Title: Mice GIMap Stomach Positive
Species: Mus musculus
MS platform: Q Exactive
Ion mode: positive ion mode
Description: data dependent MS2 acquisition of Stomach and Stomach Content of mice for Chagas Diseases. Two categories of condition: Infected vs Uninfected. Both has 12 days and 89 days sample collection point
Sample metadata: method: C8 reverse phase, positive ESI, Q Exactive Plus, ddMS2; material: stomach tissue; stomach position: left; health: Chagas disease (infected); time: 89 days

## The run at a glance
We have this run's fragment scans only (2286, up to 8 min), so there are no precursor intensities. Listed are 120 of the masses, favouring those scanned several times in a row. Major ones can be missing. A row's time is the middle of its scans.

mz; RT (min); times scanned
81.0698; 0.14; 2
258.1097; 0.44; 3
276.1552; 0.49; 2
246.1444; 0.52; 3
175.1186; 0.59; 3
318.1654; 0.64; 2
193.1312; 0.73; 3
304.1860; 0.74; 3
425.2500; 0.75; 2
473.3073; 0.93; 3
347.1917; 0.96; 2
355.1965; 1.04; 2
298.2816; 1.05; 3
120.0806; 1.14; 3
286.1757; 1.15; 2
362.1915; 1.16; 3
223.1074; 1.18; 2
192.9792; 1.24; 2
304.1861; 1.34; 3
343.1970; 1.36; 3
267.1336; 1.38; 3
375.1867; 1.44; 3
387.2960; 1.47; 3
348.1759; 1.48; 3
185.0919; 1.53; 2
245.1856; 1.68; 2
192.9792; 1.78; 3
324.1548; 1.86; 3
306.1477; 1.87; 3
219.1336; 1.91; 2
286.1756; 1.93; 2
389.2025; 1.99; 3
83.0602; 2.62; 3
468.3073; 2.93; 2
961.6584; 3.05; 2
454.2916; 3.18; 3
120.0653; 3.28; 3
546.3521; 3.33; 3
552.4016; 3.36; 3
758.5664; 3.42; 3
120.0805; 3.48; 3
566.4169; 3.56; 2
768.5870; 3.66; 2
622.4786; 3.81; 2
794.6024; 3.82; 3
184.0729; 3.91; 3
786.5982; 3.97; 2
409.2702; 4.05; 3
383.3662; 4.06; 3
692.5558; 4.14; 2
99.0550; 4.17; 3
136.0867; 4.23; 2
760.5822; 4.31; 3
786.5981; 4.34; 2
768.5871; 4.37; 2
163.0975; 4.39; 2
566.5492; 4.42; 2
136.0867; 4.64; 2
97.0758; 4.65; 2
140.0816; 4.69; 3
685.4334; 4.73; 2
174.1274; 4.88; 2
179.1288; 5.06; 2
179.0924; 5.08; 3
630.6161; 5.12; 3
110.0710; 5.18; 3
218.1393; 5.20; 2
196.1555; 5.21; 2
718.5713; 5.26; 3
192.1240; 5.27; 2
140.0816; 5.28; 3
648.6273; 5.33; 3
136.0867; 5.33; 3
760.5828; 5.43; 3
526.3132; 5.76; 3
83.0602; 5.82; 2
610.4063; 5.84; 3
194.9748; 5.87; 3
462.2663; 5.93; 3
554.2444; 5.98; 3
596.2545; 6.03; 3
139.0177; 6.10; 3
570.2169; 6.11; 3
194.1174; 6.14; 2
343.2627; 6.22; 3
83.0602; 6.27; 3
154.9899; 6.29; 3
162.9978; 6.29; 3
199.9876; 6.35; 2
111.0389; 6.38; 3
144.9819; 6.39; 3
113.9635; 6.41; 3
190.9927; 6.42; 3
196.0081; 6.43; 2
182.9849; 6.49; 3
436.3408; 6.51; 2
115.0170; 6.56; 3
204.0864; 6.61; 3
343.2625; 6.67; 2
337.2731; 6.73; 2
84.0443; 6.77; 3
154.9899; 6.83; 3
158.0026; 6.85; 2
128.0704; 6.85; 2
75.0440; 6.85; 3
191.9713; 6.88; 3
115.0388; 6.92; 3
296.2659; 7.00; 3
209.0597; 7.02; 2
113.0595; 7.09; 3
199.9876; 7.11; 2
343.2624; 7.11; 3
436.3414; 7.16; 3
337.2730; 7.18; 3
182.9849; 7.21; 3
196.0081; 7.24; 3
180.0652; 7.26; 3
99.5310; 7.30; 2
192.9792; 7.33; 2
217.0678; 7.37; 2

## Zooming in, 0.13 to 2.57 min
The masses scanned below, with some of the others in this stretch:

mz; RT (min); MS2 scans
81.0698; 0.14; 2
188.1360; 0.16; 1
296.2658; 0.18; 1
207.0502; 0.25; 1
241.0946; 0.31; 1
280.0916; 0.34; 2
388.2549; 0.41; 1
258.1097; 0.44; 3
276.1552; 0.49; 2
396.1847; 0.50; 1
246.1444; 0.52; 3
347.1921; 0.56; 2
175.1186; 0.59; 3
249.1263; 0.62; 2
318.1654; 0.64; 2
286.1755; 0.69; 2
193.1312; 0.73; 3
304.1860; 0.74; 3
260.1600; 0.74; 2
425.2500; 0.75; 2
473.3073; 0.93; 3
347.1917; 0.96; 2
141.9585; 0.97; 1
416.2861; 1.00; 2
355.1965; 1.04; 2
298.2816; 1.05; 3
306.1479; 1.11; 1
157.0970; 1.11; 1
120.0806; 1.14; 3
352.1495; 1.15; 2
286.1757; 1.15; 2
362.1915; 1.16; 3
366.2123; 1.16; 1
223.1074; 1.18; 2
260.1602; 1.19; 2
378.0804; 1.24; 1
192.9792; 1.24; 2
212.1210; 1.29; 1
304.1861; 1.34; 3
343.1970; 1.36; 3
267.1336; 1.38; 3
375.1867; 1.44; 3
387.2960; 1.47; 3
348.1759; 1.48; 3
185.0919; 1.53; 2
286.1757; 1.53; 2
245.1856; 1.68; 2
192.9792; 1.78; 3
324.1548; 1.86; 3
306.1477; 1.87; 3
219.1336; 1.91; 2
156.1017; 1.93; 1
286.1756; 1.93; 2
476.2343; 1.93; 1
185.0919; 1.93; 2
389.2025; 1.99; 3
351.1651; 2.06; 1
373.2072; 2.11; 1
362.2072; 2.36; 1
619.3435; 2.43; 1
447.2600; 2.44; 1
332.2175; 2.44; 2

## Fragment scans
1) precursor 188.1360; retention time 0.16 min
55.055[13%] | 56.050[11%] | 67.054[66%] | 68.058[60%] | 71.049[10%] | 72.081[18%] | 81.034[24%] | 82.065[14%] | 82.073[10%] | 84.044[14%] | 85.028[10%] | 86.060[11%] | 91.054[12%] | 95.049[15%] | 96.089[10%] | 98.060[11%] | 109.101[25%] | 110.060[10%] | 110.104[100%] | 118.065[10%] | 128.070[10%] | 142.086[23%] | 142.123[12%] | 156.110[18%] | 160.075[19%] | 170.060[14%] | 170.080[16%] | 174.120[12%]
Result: Ion formula probably C10H19O3+. The selected precursor is its M+1 isotope peak.

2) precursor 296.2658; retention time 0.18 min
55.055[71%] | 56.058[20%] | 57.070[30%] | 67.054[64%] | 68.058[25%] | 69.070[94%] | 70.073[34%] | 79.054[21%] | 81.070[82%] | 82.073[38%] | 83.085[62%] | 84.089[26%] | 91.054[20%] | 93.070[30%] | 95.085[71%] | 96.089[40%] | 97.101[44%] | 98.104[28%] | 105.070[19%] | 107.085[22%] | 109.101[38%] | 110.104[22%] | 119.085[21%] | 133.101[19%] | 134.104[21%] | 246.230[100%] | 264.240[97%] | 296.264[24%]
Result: Ion formula C19H35O2+; adduct and structure open. Class: Fatty Acyls. The selected precursor is its M+1 isotope peak.

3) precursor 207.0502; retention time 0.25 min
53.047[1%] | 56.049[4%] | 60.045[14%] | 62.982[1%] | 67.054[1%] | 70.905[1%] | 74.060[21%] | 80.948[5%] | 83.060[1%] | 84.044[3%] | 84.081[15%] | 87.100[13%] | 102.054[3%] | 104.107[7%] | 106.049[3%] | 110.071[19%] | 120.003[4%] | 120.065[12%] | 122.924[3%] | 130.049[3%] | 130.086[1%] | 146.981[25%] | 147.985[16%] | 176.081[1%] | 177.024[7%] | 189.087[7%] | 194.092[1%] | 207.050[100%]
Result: By mass alone: 130.049 C5H8NO3+, 110.071 C5H8N3+, 102.054 C4H8NO2+, 84.044 C4H6NO+, 83.060 C4H7N2+, 60.045 C2H6NO+, 56.049 C3H6N+.

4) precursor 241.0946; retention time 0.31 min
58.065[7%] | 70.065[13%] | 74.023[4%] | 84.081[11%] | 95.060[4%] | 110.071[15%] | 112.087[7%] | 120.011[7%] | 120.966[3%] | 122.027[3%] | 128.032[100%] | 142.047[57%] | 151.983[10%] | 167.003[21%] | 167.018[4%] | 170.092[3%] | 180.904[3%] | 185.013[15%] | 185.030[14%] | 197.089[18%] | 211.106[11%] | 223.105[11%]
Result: Ion formula C9H18KN2O3+; adduct and structure open. This ion alone may not settle the call.

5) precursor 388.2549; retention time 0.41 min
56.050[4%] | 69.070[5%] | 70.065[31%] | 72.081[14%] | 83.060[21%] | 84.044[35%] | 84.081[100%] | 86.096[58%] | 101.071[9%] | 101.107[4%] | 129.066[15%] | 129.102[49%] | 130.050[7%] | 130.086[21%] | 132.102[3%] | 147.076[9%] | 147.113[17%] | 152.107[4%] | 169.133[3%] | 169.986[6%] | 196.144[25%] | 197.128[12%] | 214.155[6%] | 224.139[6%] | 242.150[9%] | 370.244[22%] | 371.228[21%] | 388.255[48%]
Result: Ion C17H34N5O5+, likely [M+H]+ of C17H33N5O5; structure open. Class: Polypeptides.
Assigned peaks: 388.255 C17H34N5O5+ (precursor); 371.228 C17H31N4O5+ loss of NH3; 370.244 C17H32N5O4+ loss of H2O; 242.150 C11H20N3O3+; 224.139 C11H18N3O2+; 214.155 C10H20N3O2+; 197.128 C10H17N2O2+; 196.144 C10H18N3O+; 147.113 C6H15N2O2+; 147.076 C5H11N2O3+; 130.086 C6H12NO2+; 130.050 C5H8NO3+; 129.102 C6H13N2O+; 129.066 C5H9N2O2+; 101.071 C4H9N2O+; 86.096 C5H12N+; 84.081 C5H10N+; 84.044 C4H6NO+; 83.060 C4H7N2+; 72.081 C4H10N+; 70.065 C4H8N+; 69.070 C5H9+; 56.050 C3H6N+
Ranked candidates for C17H33N5O5 [M+H]+: glutaminylisoleucyllysine, CCC(C)C(NC(=O)C(N)CCC(N)=O)C(=O)NC(CCCCN)C(=O)O 0.16; glutaminylleucyllysine, CC(C)CC(NC(=O)C(N)CCC(N)=O)C(=O)NC(CCCCN)C(=O)O 0.14; something else 0.70

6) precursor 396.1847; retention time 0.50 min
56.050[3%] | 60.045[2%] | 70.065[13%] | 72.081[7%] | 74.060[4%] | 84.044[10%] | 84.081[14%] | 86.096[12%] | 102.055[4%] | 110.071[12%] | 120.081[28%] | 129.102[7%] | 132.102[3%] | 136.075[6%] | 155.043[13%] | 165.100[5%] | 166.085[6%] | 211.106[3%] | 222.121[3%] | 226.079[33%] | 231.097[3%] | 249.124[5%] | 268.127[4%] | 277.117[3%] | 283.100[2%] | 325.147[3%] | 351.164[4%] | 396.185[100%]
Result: Ion C15H27N5NaO6+, likely [M+Na]+ of C15H27N5O6; structure open. This ion alone may not settle the call.
Assigned peaks: 396.185 C15H27N5NaO6+ (precursor); 351.164 C14H24N4NaO5+ loss of CH3NO; 325.147 C12H22N4NaO5+ loss of C3H5NO; 283.100 C9H16N4NaO5+; 277.117 C14H17N2O4+; 231.097 C9H15N2O5+; 226.079 C7H13N3NaO4+; 222.121 C9H17N3NaO2+; 211.106 C8H16N2NaO3+; 166.085 C9H12NO2+; 165.100 C7H14N2NaO+; 155.043 C4H8N2NaO3+; 136.075 C8H10NO+; 132.102 C6H14NO2+; 129.102 C6H13N2O+; 120.081 C8H10N+; 110.071 C5H8N3+; 102.055 C4H8NO2+; 86.096 C5H12N+; 84.081 C5H10N+; 84.044 C4H6NO+; 74.060 C3H8NO+; 72.081 C4H10N+; 70.065 C4H8N+; 60.045 C2H6NO+; 56.050 C3H6N+

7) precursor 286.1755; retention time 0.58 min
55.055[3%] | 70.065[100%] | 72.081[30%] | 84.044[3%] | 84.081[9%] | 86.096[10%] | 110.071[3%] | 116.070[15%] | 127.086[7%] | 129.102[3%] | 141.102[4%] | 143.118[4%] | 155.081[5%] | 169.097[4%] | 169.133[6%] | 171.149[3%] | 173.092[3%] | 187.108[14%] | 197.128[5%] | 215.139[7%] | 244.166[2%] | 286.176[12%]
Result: [M+H]+ of C13H23N3O4; a weak lead is Val-Pro-Ala, CC(NC(=O)C1CCCN1C(=O)C(N)C(C)C)C(=O)O or something close to it.
Assigned peaks: 286.176 C13H24N3O4+ (precursor); 215.139 C10H19N2O3+ loss of C3H5NO; 197.128 C10H17N2O2+ loss of C3H7NO2; 187.108 C8H15N2O3+ loss of C5H9NO; 169.133 C9H17N2O+; 169.097 C8H13N2O2+; 155.081 C7H11N2O2+; 143.118 C7H15N2O+; 141.102 C7H13N2O+; 127.086 C6H11N2O+; 116.070 C5H10NO2+; 86.096 C5H12N+; 84.081 C5H10N+; 72.081 C4H10N+; 70.065 C4H8N+

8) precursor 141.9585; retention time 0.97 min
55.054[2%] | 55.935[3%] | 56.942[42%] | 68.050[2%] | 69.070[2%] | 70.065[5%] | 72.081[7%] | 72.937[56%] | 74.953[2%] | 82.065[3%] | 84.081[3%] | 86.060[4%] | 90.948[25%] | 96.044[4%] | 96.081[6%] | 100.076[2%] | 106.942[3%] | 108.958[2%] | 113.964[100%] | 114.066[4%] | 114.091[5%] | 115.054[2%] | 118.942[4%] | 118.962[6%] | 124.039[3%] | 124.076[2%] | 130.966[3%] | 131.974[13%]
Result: Likely inorganic or metal-containing ion.

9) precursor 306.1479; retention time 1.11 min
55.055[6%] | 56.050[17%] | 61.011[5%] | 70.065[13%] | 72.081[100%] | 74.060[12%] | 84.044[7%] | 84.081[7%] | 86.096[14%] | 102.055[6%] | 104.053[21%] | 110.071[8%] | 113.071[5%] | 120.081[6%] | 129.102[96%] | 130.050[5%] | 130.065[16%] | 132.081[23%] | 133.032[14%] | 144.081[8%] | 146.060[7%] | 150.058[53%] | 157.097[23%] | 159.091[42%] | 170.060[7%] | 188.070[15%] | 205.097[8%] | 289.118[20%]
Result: Ion C12H24N3O4S+, likely [M+H]+ of C12H23N3O4S; structure open. This scan alone may not settle the call.
Assigned peaks: 205.097 C11H13N2O2+; 170.060 C3H12N3O3S+; 159.091 C10H11N2+; 157.097 C7H13N2O2+; 150.058 C5H12NO2S+; 146.060 C9H8NO+; 144.081 C10H10N+; 133.032 C5H9O2S+; 132.081 C9H10N+; 130.065 C9H8N+; 130.050 C5H8NO3+; 129.102 C6H13N2O+; 120.081 C8H10N+; 113.071 C5H9N2O+; 110.071 C5H8N3+; 104.053 C4H10NS+; 102.055 C4H8NO2+; 86.096 C5H12N+; 84.081 C5H10N+; 84.044 C4H6NO+; 74.060 C3H8NO+; 72.081 C4H10N+; 70.065 C4H8N+; 61.011 C2H5S+; 56.050 C3H6N+; 55.055 C4H7+
Ranked candidates for C12H23N3O4S [M+H]+: Val-Gly-Met, CSCCC(NC(=O)CNC(=O)C(N)C(C)C)C(=O)O 0.33; something else 0.67

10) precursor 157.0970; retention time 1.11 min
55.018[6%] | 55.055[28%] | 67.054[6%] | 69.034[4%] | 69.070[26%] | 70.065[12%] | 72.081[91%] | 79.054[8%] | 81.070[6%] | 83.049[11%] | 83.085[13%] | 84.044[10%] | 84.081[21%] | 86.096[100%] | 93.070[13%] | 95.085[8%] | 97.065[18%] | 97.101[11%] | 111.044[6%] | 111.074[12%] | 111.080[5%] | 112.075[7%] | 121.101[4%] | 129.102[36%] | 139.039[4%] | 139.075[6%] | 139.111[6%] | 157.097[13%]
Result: Ion C7H13N2O2+, likely [M+H]+ of C7H12N2O2; structure open.
Assigned peaks: 157.097 C7H13N2O2+ (precursor); 129.102 C6H13N2O+ loss of CO; 112.075 C6H10NO+ loss of CH3NO; 111.044 C6H7O2+ loss of CH6N2; 97.065 C6H9O+ loss of CH4N2O; 86.096 C5H12N+ loss of C2HNO2; 84.081 C5H10N+ loss of C2H3NO2; 84.044 C4H6NO+ loss of C3H7NO; 83.085 C6H11+ loss of CH2N2O2; 83.049 C5H7O+ loss of C2H6N2O; 81.070 C6H9+ loss of CH4N2O2; 79.054 C6H7+ loss of CH6N2O2; 72.081 C4H10N+ loss of C3H3NO2; 70.065 C4H8N+ loss of C3H5NO2; 69.070 C5H9+ loss of C2H4N2O2; 69.034 C4H5O+ loss of C3H8N2O; 67.054 C5H7+ loss of C2H6N2O2; 55.055 C4H7+; 55.018 C3H3O+

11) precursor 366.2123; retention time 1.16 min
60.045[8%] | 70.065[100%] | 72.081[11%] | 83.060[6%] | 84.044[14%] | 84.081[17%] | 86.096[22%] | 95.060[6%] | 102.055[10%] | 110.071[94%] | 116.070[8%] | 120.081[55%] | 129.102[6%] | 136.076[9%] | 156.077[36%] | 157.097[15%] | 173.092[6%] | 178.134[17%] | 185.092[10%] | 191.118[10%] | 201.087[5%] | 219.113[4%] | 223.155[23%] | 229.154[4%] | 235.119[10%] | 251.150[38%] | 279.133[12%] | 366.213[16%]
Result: [M+H]+ of C17H27N5O4; a weak lead is CC(C)CC(N)C(=O)NC(Cc1cnc[nH]1)C(=O)N1CCCC1C(=O)O or something close to it.
Assigned peaks: 366.213 C17H28N5O4+ (precursor); 279.133 C14H19N2O4+ loss of C3H9N3; 251.150 C12H19N4O2+; 235.119 C11H15N4O2+; 229.154 C11H21N2O3+; 223.155 C11H19N4O+; 219.113 C12H15N2O2+; 201.087 C8H13N2O4+; 191.118 C11H15N2O+; 185.092 C8H13N2O3+; 178.134 C10H16N3+; 173.092 C7H13N2O3+; 157.097 C7H13N2O2+; 156.077 C6H10N3O2+; 136.076 C8H10NO+; 129.102 C6H13N2O+; 120.081 C8H10N+; 116.070 C5H10NO2+; 110.071 C5H8N3+; 102.055 C4H8NO2+; 95.060 C5H7N2+; 86.096 C5H12N+; 84.081 C5H10N+; 84.044 C4H6NO+; 83.060 C4H7N2+; 72.081 C4H10N+; 70.065 C4H8N+; 60.045 C2H6NO+
Ranked candidates for C17H27N5O4 [M+H]+: CC(C)CC(N)C(=O)NC(Cc1cnc[nH]1)C(=O)N1CCCC1C(=O)O 0.04; CC(C)CC(NC(=O)C(N)Cc1cnc[nH]1)C(=O)N1CCCC1C(=O)O 0.04; CCC(C)C(NC(=O)C(N)Cc1cnc[nH]1)C(=O)N1CCCC1C(=O)O 0.04; something else 0.88

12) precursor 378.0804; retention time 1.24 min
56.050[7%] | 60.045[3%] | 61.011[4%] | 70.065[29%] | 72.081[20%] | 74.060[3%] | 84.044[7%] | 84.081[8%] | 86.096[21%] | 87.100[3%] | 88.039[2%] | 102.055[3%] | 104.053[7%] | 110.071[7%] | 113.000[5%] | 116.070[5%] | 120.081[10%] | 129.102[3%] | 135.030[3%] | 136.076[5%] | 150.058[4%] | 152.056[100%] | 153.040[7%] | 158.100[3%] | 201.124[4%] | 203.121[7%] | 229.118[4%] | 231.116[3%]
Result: [M+H]+ of C11H16N5O8P; a weak lead is COCC1OC(n2cnc3c(=O)[nH]c(N)nc32)C(O)C1OP(=O)(O)O or something close to it.
Assigned peaks: 229.118 C10H17N2O4+; 153.040 C5H5N4O2+; 152.056 C5H6N5O+; 136.076 C8H10NO+; 120.081 C8H10N+; 116.070 C5H10NO2+; 113.000 CH6O4P+; 110.071 C5H8N3+; 86.096 C5H12N+; 84.081 C5H10N+; 84.044 C4H6NO+; 72.081 C4H10N+; 70.065 C4H8N+; 56.050 C3H6N+

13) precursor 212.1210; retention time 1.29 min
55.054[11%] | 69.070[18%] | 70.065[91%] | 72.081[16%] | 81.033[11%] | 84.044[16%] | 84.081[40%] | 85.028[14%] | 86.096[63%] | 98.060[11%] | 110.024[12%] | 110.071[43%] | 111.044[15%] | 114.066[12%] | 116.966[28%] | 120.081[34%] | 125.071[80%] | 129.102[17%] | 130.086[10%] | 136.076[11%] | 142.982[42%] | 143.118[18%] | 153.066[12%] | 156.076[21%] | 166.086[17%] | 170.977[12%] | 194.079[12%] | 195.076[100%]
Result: By mass alone: 120.081 C8H10N+, 110.071 C5H8N3+, 86.096 C5H12N+, 84.081 C5H10N+, 72.081 C4H10N+, 70.065 C4H8N+, 69.070 C5H9+, 55.054 C4H7+.

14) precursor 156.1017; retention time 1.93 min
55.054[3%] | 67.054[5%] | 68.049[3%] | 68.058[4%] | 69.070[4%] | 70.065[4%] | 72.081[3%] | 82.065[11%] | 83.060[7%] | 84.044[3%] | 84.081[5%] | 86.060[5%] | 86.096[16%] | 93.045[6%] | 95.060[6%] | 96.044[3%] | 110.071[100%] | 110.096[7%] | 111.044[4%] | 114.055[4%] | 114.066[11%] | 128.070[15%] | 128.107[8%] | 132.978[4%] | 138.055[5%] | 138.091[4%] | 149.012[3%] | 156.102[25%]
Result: Ion formula C8H14NO2+; adduct and structure open.

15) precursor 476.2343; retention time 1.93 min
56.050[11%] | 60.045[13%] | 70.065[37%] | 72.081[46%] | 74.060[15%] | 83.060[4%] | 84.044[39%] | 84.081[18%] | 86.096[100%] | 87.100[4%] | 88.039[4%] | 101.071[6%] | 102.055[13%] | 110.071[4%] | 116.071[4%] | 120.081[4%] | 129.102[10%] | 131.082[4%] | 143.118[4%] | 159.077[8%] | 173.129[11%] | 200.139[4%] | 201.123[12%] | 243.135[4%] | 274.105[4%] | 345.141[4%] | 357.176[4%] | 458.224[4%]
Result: Ion C19H34N5O9+, likely [M+H]+ of C19H33N5O9; structure open.
Assigned peaks: 201.123 C9H17N2O3+; 200.139 C9H18N3O2+; 173.129 C8H17N2O2+; 159.077 C6H11N2O3+; 143.118 C7H15N2O+; 131.082 C5H11N2O2+; 129.102 C6H13N2O+; 116.071 C5H10NO2+; 102.055 C4H8NO2+; 101.071 C4H9N2O+; 88.039 C3H6NO2+; 86.096 C5H12N+; 84.081 C5H10N+; 84.044 C4H6NO+; 74.060 C3H8NO+; 72.081 C4H10N+; 70.065 C4H8N+; 60.045 C2H6NO+; 56.050 C3H6N+

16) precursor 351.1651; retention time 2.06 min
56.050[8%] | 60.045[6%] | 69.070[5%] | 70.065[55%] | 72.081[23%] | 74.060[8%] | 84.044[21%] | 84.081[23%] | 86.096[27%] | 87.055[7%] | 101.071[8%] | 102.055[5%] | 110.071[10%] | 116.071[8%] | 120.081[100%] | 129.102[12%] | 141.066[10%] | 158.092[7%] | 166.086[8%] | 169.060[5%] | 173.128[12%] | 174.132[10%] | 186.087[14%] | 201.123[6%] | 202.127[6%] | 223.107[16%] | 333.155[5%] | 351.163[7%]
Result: [M+H]+ of C16H22N4O5; a weak lead is Gly-Phe-Gln, NCC(=O)NC(Cc1ccccc1)C(=O)NC(CCC(N)=O)C(=O)O or something close to it.
Assigned peaks: 351.163 C16H23N4O5+ (precursor); 333.155 C16H21N4O4+ loss of H2O; 223.107 C11H15N2O3+; 201.123 C9H17N2O3+; 186.087 C7H12N3O3+; 173.128 C8H17N2O2+; 169.060 C7H9N2O3+; 166.086 C9H12NO2+; 158.092 C6H12N3O2+; 141.066 C6H9N2O2+; 129.102 C6H13N2O+; 120.081 C8H10N+; 116.071 C5H10NO2+; 110.071 C5H8N3+; 102.055 C4H8NO2+; 101.071 C4H9N2O+; 87.055 C3H7N2O+; 86.096 C5H12N+; 84.081 C5H10N+; 84.044 C4H6NO+; 74.060 C3H8NO+; 72.081 C4H10N+; 70.065 C4H8N+; 69.070 C5H9+; 60.045 C2H6NO+; 56.050 C3H6N+
Ranked candidates for C16H22N4O5 [M+H]+: Gly-Phe-Gln, NCC(=O)NC(Cc1ccccc1)C(=O)NC(CCC(N)=O)C(=O)O 0.27; something else 0.73

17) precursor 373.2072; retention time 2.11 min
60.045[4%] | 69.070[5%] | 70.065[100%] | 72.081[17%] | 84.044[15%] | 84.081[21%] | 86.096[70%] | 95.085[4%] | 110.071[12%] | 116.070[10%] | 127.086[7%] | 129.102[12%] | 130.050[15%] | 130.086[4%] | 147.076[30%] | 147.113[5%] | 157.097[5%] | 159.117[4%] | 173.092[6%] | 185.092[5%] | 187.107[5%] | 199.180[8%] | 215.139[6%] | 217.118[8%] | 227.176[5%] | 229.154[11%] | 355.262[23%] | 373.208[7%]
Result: Ion formula probably C16H29N4O6+.
Assigned peaks: 373.208 C16H29N4O6+ (precursor); 229.154 C11H21N2O3+; 227.176 C12H23N2O2+; 217.118 C9H17N2O4+; 215.139 C10H19N2O3+; 199.180 C11H23N2O+; 187.107 C8H15N2O3+; 185.092 C8H13N2O3+; 173.092 C7H13N2O3+; 159.117 C12H15+; 157.097 C7H13N2O2+; 147.113 C6H15N2O2+; 147.076 C5H11N2O3+; 130.086 C6H12NO2+; 130.050 C5H8NO3+; 129.102 C6H13N2O+; 127.086 C6H11N2O+; 116.070 C5H10NO2+; 110.071 C5H8N3+; 95.085 C7H11+; 86.096 C5H12N+; 84.081 C5H10N+; 84.044 C4H6NO+; 72.081 C4H10N+; 70.065 C4H8N+; 69.070 C5H9+; 60.045 C2H6NO+

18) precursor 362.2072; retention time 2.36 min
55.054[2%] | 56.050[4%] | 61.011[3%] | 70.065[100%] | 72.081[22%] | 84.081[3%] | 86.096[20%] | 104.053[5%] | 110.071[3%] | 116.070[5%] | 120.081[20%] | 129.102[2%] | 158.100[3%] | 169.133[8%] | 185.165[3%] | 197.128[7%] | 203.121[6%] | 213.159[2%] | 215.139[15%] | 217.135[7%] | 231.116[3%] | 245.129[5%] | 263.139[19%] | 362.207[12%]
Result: Ion C19H28N3O4+, likely [M+H]+ of C19H27N3O4; structure open.
Assigned peaks: 362.207 C19H28N3O4+ (precursor); 263.139 C14H19N2O3+ loss of C5H9NO; 215.139 C10H19N2O3+; 197.128 C10H17N2O2+; 169.133 C9H17N2O+; 120.081 C8H10N+; 116.070 C5H10NO2+; 86.096 C5H12N+; 72.081 C4H10N+; 70.065 C4H8N+; 56.050 C3H6N+
Ranked candidates for C19H27N3O4 [M+H]+: Pro-Phe-Val, CC(C)C(NC(=O)C(Cc1ccccc1)NC(=O)C1CCCN1)C(=O)O 0.09; Phe-Pro-Val, CC(C)C(NC(=O)C1CCCN1C(=O)C(N)Cc1ccccc1)C(=O)O 0.03; something else 0.88

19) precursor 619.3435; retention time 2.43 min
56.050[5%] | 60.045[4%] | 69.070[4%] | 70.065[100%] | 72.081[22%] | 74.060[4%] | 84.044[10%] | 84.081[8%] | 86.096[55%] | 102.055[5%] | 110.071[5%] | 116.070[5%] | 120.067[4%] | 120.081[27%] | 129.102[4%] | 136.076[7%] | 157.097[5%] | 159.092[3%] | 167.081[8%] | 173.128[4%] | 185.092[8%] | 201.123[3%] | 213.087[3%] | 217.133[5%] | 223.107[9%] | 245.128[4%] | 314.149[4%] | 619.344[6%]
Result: Ion C30H47N6O8+, likely [M+H]+ of C30H46N6O8; structure open.
Assigned peaks: 619.344 C30H47N6O8+ (precursor); 245.128 C14H17N2O2+; 223.107 C11H15N2O3+; 217.133 C13H17N2O+; 185.092 C8H13N2O3+; 173.128 C8H17N2O2+; 167.081 C8H11N2O2+; 157.097 C7H13N2O2+; 136.076 C8H10NO+; 129.102 C6H13N2O+; 120.081 C8H10N+; 116.070 C5H10NO2+; 110.071 C5H8N3+; 102.055 C4H8NO2+; 86.096 C5H12N+; 84.081 C5H10N+; 84.044 C4H6NO+; 74.060 C3H8NO+; 72.081 C4H10N+; 70.065 C4H8N+; 69.070 C5H9+; 60.045 C2H6NO+; 56.050 C3H6N+
Ranked candidates for C30H46N6O8 [M+H]+: CC(C)CC(NC(=O)C(CO)NC(=O)C1CCCN1C(=O)C(N)Cc1ccccc1)C(=O)NC(C(=O)NCC(=O)O)C(C)C (in silico) 0.10; CCC(C)C(NC(=O)C(CO)NC(=O)C1CCCN1C(=O)C(N)Cc1ccccc1)C(=O)NC(C(=O)NCC(=O)O)C(C)C (in silico) 0.03; something else 0.87

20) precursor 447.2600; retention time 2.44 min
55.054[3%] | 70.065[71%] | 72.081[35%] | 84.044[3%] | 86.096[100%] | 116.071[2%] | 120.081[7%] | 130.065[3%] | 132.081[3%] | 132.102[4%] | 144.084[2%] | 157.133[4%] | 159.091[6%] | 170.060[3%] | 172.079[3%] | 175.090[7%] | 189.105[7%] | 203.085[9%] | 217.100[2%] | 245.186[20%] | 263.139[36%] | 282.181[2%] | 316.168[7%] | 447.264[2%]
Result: Ion C23H35N4O5+, likely [M+H]+ of C23H34N4O5; structure open. This scan alone may not settle the call.
Assigned peaks: 447.264 C23H35N4O5+ (precursor); 316.168 C22H22NO+; 263.139 C14H19N2O3+; 245.186 C12H25N2O3+; 203.085 C16H11+; 159.091 C10H11N2+; 132.102 C6H14NO2+; 120.081 C8H10N+; 86.096 C5H12N+; 72.081 C4H10N+; 70.065 C4H8N+

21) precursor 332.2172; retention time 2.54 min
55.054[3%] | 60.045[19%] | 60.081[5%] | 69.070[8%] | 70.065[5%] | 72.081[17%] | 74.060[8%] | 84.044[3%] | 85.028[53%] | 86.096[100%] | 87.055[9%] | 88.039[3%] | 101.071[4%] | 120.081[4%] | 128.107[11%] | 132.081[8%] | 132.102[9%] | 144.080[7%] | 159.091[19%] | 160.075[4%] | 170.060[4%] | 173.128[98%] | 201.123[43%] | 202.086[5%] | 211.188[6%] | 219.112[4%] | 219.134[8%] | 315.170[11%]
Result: Ion C15H30N3O5+, likely [M+H]+ of C15H29N3O5; structure open. Class: Carboxylic acids and derivatives.
Assigned peaks: 219.134 C9H19N2O4+; 201.123 C9H17N2O3+; 173.128 C8H17N2O2+; 160.075 C10H10NO+; 159.091 C10H11N2+; 144.080 C10H10N+; 132.102 C6H14NO2+; 132.081 C9H10N+; 128.107 C7H14NO+; 87.055 C3H7N2O+; 86.096 C5H12N+; 85.028 C4H5O2+; 74.060 C3H8NO+; 72.081 C4H10N+; 70.065 C4H8N+; 69.070 C5H9+; 60.081 C3H10N+; 60.045 C2H6NO+
Ranked candidates for C15H29N3O5 [M+H]+: Ser-Ile-Ile, CCC(C)C(NC(=O)C(NC(=O)C(N)CO)C(C)CC)C(=O)O 0.06; Ser-Leu-Leu, CC(C)CC(NC(=O)C(CC(C)C)NC(=O)C(N)CO)C(=O)O 0.05; Ser-Leu-Ile, CCC(C)C(NC(=O)C(CC(C)C)NC(=O)C(N)CO)C(=O)O 0.04; something else 0.85

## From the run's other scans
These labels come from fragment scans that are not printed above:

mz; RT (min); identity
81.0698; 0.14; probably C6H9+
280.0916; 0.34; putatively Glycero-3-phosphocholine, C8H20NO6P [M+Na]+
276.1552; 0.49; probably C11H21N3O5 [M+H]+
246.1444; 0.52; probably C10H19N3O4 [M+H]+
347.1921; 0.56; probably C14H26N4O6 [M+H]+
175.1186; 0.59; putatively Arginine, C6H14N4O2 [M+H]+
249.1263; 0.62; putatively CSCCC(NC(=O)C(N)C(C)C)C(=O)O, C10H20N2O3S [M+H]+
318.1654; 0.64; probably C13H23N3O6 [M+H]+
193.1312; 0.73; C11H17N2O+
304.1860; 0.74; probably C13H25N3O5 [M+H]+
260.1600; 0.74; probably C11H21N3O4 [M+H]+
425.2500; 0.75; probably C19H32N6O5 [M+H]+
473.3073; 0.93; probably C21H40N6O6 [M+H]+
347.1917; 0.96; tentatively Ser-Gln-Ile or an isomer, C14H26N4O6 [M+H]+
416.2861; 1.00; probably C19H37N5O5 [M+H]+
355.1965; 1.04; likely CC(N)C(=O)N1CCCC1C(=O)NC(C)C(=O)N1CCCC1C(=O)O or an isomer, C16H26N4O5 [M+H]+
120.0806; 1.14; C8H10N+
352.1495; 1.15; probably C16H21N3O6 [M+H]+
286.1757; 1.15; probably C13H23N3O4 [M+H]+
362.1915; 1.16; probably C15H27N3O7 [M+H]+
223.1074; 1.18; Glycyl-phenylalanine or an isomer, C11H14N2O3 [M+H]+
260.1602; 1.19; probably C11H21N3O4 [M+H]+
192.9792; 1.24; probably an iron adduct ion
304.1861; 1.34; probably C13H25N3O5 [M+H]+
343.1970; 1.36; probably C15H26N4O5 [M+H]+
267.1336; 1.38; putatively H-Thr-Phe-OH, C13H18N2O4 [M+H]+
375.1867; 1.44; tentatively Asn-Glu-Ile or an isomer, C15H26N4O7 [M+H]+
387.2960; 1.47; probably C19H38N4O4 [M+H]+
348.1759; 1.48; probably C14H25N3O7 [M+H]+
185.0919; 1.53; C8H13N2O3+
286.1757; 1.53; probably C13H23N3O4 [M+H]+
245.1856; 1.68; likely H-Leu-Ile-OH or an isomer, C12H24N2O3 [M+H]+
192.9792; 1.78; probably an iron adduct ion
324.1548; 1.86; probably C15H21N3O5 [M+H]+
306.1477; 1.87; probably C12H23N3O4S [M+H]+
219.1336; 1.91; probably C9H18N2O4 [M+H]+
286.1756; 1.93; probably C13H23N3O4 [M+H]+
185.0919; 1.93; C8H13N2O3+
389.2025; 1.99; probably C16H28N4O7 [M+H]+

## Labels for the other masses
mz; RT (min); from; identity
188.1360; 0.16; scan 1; perhaps an isotope peak of C10H19O3+
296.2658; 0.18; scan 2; perhaps an isotope peak of C19H35O2+
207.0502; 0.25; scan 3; unassigned
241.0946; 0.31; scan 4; probably C9H18KN2O3+
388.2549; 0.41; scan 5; probably C17H33N5O5 [M+H]+
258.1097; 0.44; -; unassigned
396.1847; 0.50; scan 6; probably C15H27N5O6 [M+Na]+
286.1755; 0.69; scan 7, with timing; tentatively Val-Pro-Ala or an isomer, C13H23N3O4 [M+H]+, though it may just be [M+H-H2O]+ of the molecule that gives 304.1860 (C13H25N3O5)
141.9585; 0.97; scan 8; probably an inorganic or metal-containing ion
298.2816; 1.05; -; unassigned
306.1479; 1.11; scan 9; probably C12H23N3O4S [M+H]+
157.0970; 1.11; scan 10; probably C7H12N2O2 [M+H]+
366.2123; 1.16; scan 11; tentatively CC(C)CC(N)C(=O)NC(Cc1cnc[nH]1)C(=O)N1CCCC1C(=O)O or an isomer, C17H27N5O4 [M+H]+
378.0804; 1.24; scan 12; tentatively COCC1OC(n2cnc3c(=O)[nH]c(N)nc32)C(O)C1OP(=O)(O)O or an isomer, C11H16N5O8P [M+H]+
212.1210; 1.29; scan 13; unassigned
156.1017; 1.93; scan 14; probably C8H14NO2+
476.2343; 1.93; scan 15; probably C19H33N5O9 [M+H]+
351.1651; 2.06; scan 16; tentatively Gly-Phe-Gln or an isomer, C16H22N4O5 [M+H]+
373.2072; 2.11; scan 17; tentatively C16H29N4O6+
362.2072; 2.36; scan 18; probably C19H27N3O4 [M+H]+
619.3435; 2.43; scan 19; probably C30H46N6O8 [M+H]+
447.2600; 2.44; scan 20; probably C23H34N4O5 [M+H]+
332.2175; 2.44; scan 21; probably C15H29N3O5 [M+H]+